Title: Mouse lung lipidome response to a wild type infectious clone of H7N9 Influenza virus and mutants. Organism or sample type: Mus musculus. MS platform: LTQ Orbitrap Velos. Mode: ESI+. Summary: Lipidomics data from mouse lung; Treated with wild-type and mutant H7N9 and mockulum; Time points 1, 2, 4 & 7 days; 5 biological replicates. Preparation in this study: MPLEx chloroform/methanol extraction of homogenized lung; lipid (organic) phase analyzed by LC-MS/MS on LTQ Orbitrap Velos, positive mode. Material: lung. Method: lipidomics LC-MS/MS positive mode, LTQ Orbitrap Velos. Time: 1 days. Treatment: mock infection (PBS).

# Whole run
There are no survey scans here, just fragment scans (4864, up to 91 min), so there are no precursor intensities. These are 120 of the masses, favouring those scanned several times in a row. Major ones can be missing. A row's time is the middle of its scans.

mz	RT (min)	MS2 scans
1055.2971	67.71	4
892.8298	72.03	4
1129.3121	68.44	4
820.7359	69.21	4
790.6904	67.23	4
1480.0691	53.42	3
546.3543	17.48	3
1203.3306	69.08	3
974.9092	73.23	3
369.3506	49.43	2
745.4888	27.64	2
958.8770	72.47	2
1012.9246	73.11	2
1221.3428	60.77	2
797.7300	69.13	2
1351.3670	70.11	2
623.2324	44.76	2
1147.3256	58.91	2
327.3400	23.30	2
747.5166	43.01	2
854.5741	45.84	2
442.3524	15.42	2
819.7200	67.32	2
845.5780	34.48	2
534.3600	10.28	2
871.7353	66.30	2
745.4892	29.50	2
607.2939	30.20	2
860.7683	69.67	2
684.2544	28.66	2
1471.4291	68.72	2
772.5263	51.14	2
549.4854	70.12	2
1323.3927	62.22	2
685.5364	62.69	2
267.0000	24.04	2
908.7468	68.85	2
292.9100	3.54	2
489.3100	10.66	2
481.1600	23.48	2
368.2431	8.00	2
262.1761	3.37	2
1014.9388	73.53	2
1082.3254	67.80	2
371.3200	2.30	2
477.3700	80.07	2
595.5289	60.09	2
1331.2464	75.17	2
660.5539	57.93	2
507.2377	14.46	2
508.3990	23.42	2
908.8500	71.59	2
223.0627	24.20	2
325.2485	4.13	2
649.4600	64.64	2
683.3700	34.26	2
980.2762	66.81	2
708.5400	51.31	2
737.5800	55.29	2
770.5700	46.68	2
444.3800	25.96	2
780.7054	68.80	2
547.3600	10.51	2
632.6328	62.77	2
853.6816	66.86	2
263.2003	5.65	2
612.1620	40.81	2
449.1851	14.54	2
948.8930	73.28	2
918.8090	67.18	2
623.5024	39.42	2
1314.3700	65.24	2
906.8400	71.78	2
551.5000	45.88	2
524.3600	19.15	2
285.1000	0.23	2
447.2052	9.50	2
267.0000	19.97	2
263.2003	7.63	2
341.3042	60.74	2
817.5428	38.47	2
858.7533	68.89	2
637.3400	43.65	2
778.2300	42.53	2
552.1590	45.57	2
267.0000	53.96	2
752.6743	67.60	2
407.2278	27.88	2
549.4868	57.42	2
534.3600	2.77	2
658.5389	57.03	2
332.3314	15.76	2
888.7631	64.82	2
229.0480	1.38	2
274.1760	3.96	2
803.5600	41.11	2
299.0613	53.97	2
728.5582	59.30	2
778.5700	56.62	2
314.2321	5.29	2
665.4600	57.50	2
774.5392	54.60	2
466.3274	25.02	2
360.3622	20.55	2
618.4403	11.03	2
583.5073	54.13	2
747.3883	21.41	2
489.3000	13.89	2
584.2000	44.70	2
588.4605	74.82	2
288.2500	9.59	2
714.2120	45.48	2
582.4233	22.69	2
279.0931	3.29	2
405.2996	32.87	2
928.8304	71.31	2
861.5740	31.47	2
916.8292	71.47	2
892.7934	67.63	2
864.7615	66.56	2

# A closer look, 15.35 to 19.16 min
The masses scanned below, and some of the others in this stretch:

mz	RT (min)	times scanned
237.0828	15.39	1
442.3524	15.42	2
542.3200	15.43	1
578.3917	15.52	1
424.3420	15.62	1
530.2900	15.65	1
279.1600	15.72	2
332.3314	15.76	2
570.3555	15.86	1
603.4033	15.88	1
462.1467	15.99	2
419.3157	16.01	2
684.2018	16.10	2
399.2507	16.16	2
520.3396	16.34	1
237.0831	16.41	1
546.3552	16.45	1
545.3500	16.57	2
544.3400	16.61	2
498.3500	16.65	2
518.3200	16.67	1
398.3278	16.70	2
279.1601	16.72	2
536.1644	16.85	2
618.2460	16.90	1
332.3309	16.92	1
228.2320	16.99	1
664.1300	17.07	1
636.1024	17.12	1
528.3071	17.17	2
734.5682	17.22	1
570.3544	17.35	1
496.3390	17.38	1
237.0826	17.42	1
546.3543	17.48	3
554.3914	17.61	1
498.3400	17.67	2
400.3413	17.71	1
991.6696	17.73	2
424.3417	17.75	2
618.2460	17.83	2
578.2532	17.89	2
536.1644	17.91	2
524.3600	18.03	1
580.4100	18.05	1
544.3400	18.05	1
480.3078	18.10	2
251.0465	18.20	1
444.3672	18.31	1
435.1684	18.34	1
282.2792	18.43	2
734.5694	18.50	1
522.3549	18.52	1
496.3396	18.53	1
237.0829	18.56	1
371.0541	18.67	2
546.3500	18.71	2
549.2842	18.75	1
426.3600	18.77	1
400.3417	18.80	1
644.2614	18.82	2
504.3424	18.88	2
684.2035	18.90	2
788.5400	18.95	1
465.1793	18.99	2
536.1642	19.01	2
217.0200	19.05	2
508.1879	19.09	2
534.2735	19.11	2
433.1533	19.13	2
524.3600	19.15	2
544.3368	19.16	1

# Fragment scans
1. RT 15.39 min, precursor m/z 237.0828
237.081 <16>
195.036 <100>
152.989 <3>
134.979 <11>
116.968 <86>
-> Reads as inorganic or metal-containing ion.

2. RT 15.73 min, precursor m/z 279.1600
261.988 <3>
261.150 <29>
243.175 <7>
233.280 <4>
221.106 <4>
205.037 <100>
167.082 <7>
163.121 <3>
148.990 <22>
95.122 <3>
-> Ion formula probably C16H23O4+. This scan alone may not settle the call. Some main peaks are unassigned, so the spectrum may be mixed.

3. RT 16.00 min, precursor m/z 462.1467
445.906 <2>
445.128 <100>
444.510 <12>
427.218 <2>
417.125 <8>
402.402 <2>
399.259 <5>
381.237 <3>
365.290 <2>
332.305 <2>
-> Reads as siloxane background ion. This scan alone may not settle the call.

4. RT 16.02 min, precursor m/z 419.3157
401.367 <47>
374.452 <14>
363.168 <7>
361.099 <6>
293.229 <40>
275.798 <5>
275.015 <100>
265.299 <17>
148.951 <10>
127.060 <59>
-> Ion formula probably C26H43O4+. This scan alone may not settle the call. Some main peaks are unassigned, so the spectrum may be mixed.

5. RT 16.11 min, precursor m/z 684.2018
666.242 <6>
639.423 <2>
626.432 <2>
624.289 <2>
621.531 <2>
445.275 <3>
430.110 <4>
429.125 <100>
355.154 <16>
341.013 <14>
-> Reads as siloxane background ion. This scan alone may not settle the call.

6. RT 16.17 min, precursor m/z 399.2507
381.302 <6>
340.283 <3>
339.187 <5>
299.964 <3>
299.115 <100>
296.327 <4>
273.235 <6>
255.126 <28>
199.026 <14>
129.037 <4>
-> Composition C18H40O7P+; not identified further. This scan alone may not settle the call. Some main peaks are unassigned, so the spectrum may be mixed.

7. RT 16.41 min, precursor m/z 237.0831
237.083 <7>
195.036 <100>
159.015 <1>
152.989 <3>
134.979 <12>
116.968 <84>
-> Reads as inorganic or metal-containing ion.

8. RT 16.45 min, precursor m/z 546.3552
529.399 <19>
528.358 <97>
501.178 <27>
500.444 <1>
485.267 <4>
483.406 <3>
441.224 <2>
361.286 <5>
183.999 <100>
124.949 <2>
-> Composition C28H53NO7P+; not identified further. This scan alone may not settle the call. Some main peaks are unassigned, so the spectrum may be mixed.

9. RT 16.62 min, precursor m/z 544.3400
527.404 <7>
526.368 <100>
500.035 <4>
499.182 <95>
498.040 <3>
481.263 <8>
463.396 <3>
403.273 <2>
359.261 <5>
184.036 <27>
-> Composition C28H51NO7P+; not identified further. This scan alone may not settle the call. Some main peaks are unassigned, so the spectrum may be mixed.

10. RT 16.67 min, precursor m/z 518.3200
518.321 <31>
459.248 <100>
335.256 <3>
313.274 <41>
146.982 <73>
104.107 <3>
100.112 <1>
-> C24H50NNaO7P+; most likely C24H50NO7P as [M+Na]+. No structure assigned. Likely class: Glycerophospholipids.
Assigned peaks:
- m/z 146.982 C2H5NaO4P+
- m/z 313.274 C19H37O3+
- m/z 459.248 C21H41NaO7P+
- m/z 518.321 C24H50NNaO7P+ precursor

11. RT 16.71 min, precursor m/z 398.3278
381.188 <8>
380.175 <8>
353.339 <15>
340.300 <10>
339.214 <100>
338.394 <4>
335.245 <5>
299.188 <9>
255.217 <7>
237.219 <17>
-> Composition C23H44NO4+; not identified further. This scan alone may not settle the call. Some main peaks are unassigned, so the spectrum may be mixed.

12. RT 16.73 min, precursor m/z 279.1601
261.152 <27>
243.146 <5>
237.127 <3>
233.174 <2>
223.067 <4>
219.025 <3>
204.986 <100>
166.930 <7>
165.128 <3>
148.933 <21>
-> Ion formula probably C16H23O4+. This scan alone may not settle the call. Some main peaks are unassigned, so the spectrum may be mixed.

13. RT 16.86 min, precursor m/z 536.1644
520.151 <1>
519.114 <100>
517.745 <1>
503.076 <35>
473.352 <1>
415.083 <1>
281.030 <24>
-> Reads as siloxane background ion. This scan alone may not settle the call.

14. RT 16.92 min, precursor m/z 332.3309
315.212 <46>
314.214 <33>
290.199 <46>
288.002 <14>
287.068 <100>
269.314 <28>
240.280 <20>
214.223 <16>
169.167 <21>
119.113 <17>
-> Ion formula probably C23H42N+. This scan alone may not settle the call. Some main peaks are unassigned, so the spectrum may be mixed.

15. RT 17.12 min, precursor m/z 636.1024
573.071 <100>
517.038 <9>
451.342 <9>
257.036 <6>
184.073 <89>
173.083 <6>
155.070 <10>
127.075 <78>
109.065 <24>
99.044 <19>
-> Low-mass fragments fit 127.075 C7H11O2+, 109.065 C7H9O+.

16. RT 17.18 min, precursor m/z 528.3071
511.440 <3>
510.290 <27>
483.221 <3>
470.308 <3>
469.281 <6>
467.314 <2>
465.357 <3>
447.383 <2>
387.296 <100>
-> Composition C27H47NO7P+; not identified further. This scan alone may not settle the call.

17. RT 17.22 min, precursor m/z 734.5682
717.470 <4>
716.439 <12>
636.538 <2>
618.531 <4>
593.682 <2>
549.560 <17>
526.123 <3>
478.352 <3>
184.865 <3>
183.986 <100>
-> Composition C40H81NO8P+; not identified further. This scan alone may not settle the call.

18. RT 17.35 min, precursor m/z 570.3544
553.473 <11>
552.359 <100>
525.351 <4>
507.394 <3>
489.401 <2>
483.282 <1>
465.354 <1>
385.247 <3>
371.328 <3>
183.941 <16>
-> Composition C30H53NO7P+; not identified further. This scan alone may not settle the call. Some main peaks are unassigned, so the spectrum may be mixed.

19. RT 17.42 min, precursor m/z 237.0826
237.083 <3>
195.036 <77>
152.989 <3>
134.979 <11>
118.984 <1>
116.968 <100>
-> Reads as inorganic or metal-containing ion.

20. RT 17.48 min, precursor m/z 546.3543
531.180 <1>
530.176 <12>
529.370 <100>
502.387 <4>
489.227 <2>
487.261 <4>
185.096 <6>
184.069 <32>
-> Ion formula probably C28H53NO7P+. Some main peaks are unassigned, so the spectrum may be mixed.

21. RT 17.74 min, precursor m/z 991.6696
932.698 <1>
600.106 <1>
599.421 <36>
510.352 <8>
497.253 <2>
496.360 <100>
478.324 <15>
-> Composition C48H101N2O14P2+; not identified further. This scan alone may not settle the call.
Assigned peaks:
- m/z 599.421 C30H65O7P2+

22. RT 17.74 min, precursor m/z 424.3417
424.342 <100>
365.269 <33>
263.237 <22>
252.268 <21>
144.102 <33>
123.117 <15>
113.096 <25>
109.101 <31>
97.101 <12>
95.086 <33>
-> Ion formula probably C25H46NO4+.
Assigned peaks:
- m/z 95.086 C7H11+
- m/z 97.101 C7H13+
- m/z 109.101 C8H13+
- m/z 113.096 C7H13O+
- m/z 123.117 C9H15+
- m/z 144.102 C7H14NO2+
- m/z 252.268 C17H34N+
- m/z 263.237 C18H31O+
- m/z 365.269 C22H37O4+
- m/z 424.342 C25H46NO4+ precursor

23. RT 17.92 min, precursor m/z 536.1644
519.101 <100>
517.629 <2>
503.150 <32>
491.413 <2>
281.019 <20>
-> Reads as siloxane background ion. This scan alone may not settle the call.

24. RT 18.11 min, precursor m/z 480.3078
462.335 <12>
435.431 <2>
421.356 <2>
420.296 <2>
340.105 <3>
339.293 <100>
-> Ion formula probably C23H47NO7P+.

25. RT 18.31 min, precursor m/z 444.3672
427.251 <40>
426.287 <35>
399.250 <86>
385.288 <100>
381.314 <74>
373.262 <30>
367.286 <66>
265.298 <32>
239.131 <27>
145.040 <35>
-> Ion formula probably C25H50NO5+.

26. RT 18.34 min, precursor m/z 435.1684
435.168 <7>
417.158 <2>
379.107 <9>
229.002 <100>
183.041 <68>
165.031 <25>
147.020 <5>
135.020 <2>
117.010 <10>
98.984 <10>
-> C19H33O7P2+; most likely C19H32O7P2 as [M+H]+. No structure assigned.
Structure candidates for C19H32O7P2 [M+H]+, most likely first:
- CC(C)(C)c1ccc(OP2OCC(CO)(COP(O)O)CO2)c(C(C)(C)C)c1 (in silico) 18%
- not listed 82%
Assigned peaks:
- m/z 98.984 H4O4P+
- m/z 147.020 C5H8O3P+
- m/z 165.031 C5H10O4P+
- m/z 229.002 C5H11O6P2+
- m/z 379.107 C15H25O7P2+
- m/z 435.168 C19H33O7P2+ precursor

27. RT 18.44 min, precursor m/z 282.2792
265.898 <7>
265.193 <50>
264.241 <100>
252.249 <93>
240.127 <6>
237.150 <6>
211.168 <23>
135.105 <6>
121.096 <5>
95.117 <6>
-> Composition C18H36NO+; not identified further. This scan alone may not settle the call. Some main peaks are unassigned, so the spectrum may be mixed.

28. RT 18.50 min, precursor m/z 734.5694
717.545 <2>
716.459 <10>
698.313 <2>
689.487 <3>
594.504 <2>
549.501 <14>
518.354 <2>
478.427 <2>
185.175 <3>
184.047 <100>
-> Unknown.

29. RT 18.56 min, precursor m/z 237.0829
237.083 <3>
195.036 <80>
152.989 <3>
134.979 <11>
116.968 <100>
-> Reads as inorganic or metal-containing ion.

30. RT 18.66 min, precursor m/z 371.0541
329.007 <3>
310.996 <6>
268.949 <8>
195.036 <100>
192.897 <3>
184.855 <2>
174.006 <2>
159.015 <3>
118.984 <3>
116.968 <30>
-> Reads as metal adduct ion.

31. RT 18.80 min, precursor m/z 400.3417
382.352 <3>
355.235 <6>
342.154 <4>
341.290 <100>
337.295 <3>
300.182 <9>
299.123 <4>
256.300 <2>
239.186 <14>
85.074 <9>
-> Ion formula probably C23H46NO4+. This scan alone may not settle the call.

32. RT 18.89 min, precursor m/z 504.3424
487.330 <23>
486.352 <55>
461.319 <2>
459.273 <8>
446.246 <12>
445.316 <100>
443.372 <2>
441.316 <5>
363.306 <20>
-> Ion formula probably C26H51NO6P+. This scan alone may not settle the call.

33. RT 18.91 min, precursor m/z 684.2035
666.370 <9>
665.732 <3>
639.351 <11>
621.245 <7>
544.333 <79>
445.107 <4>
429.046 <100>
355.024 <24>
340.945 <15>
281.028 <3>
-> Reads as siloxane background ion. This scan alone may not settle the call.

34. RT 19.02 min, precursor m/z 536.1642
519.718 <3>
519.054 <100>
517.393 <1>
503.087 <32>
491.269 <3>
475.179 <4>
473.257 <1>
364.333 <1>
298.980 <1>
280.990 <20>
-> Reads as siloxane background ion. This scan alone may not settle the call.

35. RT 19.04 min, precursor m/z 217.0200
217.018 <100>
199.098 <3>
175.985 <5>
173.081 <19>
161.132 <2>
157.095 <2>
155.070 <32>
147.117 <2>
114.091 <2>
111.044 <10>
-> Unknown.

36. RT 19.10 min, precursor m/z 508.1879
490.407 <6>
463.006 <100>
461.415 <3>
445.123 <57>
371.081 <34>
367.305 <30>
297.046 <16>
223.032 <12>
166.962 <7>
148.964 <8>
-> Reads as siloxane background ion. This scan alone may not settle the call.

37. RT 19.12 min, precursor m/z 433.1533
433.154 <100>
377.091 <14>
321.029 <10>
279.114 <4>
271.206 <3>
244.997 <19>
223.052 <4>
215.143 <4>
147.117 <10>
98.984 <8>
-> Formula candidates: C24H27NaO4P+, score 0.09. Mass differences fit C4H8 to 377.091. Low-mass fragments fit 147.117 C11H15+.

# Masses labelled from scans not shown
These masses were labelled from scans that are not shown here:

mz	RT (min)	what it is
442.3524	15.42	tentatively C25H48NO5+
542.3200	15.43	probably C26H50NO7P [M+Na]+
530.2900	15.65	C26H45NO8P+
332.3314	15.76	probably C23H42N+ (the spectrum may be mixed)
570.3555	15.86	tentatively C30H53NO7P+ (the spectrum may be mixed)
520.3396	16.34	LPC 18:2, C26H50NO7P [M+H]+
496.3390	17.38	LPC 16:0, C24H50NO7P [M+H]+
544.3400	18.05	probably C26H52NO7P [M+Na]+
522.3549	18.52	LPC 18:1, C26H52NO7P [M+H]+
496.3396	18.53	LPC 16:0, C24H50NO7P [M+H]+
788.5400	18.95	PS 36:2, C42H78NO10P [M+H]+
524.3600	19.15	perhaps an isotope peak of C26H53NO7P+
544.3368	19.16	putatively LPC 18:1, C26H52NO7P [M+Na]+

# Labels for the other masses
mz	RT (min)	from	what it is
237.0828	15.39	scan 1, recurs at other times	probably an inorganic or metal-containing ion (perhaps background, or a peak's tail)
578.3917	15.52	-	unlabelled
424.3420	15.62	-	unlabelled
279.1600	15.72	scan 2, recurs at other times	tentatively C16H23O4+ (the spectrum may be mixed) (perhaps background, or a peak's tail)
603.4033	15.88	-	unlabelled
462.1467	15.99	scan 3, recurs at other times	probably a siloxane background ion (perhaps background, or a peak's tail)
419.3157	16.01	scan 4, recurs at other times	tentatively C26H43O4+ (the spectrum may be mixed) (perhaps background, or a peak's tail)
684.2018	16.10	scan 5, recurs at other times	probably a siloxane background ion (perhaps background, or a peak's tail)
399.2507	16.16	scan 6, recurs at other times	probably C18H40O7P+ (the spectrum may be mixed) (perhaps background, or a peak's tail)
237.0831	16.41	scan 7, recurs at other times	probably an inorganic or metal-containing ion (perhaps background, or a peak's tail)
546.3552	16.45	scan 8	probably C28H53NO7P+ (the spectrum may be mixed)
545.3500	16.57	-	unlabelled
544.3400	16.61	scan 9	probably C28H51NO7P+ (the spectrum may be mixed)
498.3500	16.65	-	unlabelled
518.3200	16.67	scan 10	probably C24H50NO7P [M+Na]+
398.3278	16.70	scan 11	probably C23H44NO4+ (the spectrum may be mixed)
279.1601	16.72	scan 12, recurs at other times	tentatively C16H23O4+ (the spectrum may be mixed) (perhaps background, or a peak's tail)
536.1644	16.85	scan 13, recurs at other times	probably a siloxane background ion (perhaps background, or a peak's tail)
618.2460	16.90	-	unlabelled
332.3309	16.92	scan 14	tentatively C23H42N+ (the spectrum may be mixed)
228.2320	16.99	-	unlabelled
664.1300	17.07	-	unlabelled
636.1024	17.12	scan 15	unlabelled
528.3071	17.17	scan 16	probably C27H47NO7P+
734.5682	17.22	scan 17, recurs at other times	probably C40H81NO8P+ (perhaps background, or a peak's tail)
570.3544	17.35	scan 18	probably C30H53NO7P+ (the spectrum may be mixed)
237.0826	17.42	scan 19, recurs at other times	probably an inorganic or metal-containing ion (perhaps background, or a peak's tail)
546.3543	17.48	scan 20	tentatively C28H53NO7P+ (the spectrum may be mixed)
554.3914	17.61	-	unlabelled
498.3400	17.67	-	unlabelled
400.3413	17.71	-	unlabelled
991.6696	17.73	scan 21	probably C48H101N2O14P2+
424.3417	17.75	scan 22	tentatively C25H46NO4+
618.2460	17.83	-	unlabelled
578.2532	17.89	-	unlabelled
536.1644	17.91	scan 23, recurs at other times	probably a siloxane background ion (perhaps background, or a peak's tail)
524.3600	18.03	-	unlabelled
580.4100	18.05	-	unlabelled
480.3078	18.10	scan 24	tentatively C23H47NO7P+
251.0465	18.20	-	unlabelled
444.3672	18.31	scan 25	tentatively C25H50NO5+
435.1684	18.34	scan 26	probably C19H32O7P2 [M+H]+
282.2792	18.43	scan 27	probably C18H36NO+ (the spectrum may be mixed)
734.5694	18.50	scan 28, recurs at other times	unlabelled (perhaps background, or a peak's tail)
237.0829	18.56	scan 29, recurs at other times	probably an inorganic or metal-containing ion (perhaps background, or a peak's tail)
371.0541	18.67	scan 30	probably a metal adduct ion
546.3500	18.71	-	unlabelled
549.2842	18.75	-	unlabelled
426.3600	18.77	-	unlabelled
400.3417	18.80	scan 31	tentatively C23H46NO4+
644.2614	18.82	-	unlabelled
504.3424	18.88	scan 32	tentatively C26H51NO6P+
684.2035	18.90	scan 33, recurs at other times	probably a siloxane background ion (perhaps background, or a peak's tail)
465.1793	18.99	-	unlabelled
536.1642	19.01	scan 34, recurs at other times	probably a siloxane background ion (perhaps background, or a peak's tail)
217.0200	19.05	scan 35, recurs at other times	unlabelled (perhaps background, or a peak's tail)
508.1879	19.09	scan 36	probably a siloxane background ion
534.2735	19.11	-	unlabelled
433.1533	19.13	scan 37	unlabelled